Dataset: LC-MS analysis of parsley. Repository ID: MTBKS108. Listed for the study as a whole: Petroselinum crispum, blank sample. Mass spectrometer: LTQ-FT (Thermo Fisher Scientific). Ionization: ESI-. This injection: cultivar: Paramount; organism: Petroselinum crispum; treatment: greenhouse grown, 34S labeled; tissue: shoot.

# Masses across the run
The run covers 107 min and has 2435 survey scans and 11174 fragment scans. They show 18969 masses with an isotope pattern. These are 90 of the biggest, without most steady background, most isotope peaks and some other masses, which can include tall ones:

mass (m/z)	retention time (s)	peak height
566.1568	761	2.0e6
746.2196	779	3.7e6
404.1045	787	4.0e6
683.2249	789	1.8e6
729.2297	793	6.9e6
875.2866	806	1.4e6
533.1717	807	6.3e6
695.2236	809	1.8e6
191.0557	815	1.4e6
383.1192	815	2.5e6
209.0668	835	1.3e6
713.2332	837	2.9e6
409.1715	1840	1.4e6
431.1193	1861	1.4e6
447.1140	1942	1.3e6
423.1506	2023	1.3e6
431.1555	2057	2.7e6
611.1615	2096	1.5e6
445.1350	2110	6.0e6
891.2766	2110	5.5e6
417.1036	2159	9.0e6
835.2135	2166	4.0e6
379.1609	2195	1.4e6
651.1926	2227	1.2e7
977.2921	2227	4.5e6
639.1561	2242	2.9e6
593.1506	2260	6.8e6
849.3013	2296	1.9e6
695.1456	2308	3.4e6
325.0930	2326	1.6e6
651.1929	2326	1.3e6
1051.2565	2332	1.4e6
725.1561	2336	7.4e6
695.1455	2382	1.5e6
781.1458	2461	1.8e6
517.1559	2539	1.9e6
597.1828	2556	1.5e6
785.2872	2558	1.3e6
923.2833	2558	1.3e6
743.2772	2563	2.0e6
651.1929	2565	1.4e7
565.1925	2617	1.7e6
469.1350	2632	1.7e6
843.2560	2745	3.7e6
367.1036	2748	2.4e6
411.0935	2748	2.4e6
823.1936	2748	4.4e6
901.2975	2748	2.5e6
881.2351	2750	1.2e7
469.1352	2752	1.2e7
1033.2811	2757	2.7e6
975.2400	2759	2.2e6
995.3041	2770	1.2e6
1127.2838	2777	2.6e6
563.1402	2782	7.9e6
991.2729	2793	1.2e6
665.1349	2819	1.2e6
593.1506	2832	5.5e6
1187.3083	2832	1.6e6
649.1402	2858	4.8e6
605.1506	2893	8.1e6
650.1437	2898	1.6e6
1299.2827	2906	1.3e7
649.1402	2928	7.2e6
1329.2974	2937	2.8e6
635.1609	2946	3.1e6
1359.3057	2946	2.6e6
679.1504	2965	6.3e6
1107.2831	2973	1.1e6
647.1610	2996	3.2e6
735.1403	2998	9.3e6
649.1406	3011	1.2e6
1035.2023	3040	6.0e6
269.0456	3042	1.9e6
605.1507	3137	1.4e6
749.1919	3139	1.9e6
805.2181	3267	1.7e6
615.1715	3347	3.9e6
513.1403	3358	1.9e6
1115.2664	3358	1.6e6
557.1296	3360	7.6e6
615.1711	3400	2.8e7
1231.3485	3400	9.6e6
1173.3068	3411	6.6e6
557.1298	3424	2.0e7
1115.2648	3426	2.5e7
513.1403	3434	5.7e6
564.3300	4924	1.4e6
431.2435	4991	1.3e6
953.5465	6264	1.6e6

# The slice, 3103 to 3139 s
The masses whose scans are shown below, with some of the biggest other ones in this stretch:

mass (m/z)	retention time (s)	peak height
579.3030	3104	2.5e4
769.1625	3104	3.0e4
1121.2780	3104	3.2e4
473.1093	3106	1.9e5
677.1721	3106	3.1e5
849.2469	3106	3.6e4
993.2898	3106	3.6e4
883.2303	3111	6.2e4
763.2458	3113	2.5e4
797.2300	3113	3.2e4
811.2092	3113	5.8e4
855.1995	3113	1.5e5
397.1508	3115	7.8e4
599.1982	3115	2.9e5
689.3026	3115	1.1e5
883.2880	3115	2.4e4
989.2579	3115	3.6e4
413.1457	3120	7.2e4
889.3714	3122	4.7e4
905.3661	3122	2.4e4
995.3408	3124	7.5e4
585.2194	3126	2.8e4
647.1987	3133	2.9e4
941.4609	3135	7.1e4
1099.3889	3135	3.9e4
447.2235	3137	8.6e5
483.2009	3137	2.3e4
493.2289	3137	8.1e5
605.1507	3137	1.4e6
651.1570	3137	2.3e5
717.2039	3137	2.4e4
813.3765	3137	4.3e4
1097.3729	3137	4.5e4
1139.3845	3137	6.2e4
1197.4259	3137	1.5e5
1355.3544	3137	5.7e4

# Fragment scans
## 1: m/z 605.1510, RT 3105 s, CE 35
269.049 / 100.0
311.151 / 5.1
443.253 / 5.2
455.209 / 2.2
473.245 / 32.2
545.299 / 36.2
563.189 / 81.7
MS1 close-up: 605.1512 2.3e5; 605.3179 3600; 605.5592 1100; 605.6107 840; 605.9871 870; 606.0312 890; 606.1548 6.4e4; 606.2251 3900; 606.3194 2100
The ion is C28H29O15-. This scan alone may not settle the call. Some main peaks are unassigned, so the spectrum may be mixed.

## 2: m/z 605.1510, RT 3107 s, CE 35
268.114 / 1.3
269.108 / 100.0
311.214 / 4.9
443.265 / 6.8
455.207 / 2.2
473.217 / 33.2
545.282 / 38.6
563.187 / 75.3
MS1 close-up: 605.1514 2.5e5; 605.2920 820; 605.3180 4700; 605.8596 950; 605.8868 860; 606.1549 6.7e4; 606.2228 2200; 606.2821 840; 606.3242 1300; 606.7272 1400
Tentative composition C28H29O15-. This scan alone may not settle the call. Some main peaks are unassigned, so the spectrum may be mixed.

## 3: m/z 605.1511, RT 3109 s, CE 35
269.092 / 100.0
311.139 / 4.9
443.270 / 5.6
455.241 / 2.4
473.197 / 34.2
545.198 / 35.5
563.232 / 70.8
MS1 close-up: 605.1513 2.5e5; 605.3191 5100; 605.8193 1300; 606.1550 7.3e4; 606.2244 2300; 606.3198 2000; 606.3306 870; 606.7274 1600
The ion is C28H29O15-. This scan alone may not settle the call. Some main peaks are unassigned, so the spectrum may be mixed.

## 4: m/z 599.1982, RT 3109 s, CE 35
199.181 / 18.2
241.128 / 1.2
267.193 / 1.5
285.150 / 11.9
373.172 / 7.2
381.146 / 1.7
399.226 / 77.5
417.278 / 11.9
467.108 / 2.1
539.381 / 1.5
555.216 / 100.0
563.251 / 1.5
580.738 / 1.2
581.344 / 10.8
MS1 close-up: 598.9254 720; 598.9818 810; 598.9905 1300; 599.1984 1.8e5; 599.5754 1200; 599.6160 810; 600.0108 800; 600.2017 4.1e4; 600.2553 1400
Tentative composition C27H35O15-. This scan alone may not settle the call. Some main peaks are unassigned, so the spectrum may be mixed.

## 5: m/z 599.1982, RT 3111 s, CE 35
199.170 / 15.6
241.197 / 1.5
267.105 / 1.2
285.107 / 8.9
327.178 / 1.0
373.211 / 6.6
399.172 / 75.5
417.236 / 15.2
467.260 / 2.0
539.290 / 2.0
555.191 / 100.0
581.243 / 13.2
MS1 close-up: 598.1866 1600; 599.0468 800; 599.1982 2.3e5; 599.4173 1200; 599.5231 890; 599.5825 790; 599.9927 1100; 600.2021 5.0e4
Tentative composition C27H35O15-. This scan alone may not settle the call. Some main peaks are unassigned, so the spectrum may be mixed.

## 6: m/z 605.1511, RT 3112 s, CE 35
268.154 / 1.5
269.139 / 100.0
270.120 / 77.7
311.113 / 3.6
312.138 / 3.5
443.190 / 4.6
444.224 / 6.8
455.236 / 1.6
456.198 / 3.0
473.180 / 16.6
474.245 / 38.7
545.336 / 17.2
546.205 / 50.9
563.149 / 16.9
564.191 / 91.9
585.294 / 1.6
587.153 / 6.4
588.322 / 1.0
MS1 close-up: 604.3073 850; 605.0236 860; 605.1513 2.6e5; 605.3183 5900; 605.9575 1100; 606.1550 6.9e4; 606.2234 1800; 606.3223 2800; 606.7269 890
Tentative composition C28H29O15-. This scan alone may not settle the call. Some main peaks are unassigned, so the spectrum may be mixed.

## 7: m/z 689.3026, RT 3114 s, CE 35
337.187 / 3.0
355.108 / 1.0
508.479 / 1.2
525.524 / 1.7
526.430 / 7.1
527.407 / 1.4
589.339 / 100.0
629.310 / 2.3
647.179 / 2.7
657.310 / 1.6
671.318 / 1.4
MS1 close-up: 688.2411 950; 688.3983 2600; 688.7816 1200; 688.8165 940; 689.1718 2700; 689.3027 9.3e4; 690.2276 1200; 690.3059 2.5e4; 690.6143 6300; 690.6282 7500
Candidate ion formulas, none certain: C43H43F2N2O2S- 0.24. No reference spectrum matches.

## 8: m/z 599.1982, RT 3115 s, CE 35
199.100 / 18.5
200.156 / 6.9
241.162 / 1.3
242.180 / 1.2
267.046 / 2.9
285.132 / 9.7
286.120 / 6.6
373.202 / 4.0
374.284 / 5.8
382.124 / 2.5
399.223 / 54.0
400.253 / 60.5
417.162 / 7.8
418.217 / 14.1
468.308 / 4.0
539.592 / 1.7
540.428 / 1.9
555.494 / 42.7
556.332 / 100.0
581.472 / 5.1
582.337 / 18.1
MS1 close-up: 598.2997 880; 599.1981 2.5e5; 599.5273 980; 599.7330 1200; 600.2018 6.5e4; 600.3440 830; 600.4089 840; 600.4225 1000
Tentative composition C27H35O15-. This scan alone may not settle the call. Some main peaks are unassigned, so the spectrum may be mixed.

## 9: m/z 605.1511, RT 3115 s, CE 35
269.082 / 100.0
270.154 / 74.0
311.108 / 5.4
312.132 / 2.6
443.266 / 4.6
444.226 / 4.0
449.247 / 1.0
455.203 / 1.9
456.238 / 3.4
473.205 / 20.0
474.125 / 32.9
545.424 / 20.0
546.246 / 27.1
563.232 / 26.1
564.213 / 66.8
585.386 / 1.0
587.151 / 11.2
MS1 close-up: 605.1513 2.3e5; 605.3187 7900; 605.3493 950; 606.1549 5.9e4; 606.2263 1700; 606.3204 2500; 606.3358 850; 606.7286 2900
Tentative composition C28H29O15-. Some main peaks are unassigned, so the spectrum may be mixed.

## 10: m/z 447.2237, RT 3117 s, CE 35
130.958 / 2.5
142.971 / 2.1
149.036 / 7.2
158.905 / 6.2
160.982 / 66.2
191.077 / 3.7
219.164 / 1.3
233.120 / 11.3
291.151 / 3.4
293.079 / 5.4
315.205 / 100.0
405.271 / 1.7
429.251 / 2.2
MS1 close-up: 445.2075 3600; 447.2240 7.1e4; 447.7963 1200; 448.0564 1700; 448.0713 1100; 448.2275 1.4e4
The ion is C21H35O10-. This scan alone may not settle the call.

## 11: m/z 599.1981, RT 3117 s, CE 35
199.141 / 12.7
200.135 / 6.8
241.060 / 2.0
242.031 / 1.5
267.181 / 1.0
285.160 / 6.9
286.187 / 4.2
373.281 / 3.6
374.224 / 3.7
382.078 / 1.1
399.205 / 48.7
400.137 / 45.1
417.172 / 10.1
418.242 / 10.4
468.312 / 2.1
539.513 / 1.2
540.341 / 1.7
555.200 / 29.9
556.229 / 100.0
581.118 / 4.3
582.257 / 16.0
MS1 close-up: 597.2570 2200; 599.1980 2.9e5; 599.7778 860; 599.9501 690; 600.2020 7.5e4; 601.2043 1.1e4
Tentative composition C27H35O15-. This scan alone may not settle the call. Some main peaks are unassigned, so the spectrum may be mixed.

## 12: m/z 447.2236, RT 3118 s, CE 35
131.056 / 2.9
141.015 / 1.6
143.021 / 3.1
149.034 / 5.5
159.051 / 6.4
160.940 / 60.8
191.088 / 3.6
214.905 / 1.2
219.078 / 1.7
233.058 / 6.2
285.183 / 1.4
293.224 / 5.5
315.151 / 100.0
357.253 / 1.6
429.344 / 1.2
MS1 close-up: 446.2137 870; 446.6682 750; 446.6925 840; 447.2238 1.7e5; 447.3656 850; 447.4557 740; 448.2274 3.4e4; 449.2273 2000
The ion is C21H35O10-. This scan alone may not settle the call. Some main peaks are unassigned, so the spectrum may be mixed.

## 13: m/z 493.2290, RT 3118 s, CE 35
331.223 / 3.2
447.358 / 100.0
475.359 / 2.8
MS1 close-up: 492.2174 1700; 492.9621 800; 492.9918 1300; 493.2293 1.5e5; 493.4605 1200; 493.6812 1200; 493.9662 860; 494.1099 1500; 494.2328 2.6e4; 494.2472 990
Elutes with scan 10, and the two masses fit one molecule, C21H36O10, as [M-H]- there and [M+HCOO]- here. The ion is then C22H37O12-.

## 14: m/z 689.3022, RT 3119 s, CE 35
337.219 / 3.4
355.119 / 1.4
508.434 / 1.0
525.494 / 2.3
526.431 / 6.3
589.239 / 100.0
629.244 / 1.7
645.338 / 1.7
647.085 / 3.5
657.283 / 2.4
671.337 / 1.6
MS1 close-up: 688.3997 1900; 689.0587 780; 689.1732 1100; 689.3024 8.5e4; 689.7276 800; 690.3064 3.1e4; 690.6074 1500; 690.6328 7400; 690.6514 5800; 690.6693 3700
Candidate ion formulas, none certain: C43H46O6P- 0.15. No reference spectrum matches.

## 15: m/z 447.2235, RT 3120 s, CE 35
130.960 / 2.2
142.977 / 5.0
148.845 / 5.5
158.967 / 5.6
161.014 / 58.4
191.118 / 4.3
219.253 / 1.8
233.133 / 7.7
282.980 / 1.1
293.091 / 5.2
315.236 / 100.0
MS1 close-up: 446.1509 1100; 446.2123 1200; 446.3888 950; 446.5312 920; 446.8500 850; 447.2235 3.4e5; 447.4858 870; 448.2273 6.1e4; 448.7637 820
The ion is C21H35O10-. This scan alone may not settle the call. Some main peaks are unassigned, so the spectrum may be mixed.

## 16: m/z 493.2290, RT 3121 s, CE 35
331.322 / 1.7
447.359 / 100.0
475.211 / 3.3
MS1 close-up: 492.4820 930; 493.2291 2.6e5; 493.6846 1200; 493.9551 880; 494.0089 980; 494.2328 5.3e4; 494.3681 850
Comes out with scan 10, and the two masses fit one molecule, C21H36O10, as [M-H]- there and [M+HCOO]- here. The ion is then C22H37O12-.

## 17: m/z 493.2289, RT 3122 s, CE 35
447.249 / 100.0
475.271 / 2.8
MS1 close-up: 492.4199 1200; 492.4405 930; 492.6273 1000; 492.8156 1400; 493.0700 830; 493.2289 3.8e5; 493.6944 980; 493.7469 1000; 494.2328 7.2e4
Elutes with scan 10, and together they fit one molecule, C21H36O10, as [M-H]- there and [M+HCOO]- here. That would make the ion C22H37O12-.

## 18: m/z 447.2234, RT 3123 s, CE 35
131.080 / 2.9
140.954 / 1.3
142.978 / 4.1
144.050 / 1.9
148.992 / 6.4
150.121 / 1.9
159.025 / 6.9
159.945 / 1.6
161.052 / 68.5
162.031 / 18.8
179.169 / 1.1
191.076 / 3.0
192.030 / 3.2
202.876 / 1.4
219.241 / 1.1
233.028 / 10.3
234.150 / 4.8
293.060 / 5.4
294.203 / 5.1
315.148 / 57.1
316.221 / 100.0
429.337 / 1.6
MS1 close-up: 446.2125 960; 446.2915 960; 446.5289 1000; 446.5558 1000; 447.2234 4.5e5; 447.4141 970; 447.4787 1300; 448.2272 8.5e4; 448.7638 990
The ion is C21H35O10-. This scan alone may not settle the call. Some main peaks are unassigned, so the spectrum may be mixed.

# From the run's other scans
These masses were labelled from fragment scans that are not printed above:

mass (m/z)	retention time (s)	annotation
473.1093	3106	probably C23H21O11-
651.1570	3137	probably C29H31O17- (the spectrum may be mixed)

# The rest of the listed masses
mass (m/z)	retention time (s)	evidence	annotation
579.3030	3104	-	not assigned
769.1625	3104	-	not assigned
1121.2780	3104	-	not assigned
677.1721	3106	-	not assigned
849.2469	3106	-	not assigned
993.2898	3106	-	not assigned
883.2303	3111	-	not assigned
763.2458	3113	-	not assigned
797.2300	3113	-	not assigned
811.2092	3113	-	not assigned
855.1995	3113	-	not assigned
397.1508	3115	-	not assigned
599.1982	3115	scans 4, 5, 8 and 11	tentatively C27H35O15- (the spectrum may be mixed)
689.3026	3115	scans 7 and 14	not assigned
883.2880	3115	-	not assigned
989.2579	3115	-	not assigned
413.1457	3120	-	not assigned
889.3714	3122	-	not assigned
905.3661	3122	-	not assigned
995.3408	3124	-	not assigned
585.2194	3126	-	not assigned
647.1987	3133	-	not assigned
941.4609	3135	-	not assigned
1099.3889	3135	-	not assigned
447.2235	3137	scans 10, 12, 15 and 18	probably C21H35O10-, which with 493.2289 and 483.2009 fits [M-H]- of C21H36O10
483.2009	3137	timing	probably [M+Cl]- of the molecule that gives 447.2235 (C21H36O10)
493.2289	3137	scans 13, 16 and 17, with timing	probably [M+HCOO]- of the molecule that gives 447.2235 (C21H36O10)
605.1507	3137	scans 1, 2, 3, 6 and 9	probably C28H29O15- (the spectrum may be mixed)
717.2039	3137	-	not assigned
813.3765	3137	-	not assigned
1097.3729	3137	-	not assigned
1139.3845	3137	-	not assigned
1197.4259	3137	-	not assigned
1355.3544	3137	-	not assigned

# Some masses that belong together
- At 3137 s, 3 masses probably come from one molecule, C21H36O10: 447.2235 [M-H]-, 493.2289 [M+HCOO]- and 483.2009 [M+Cl]-.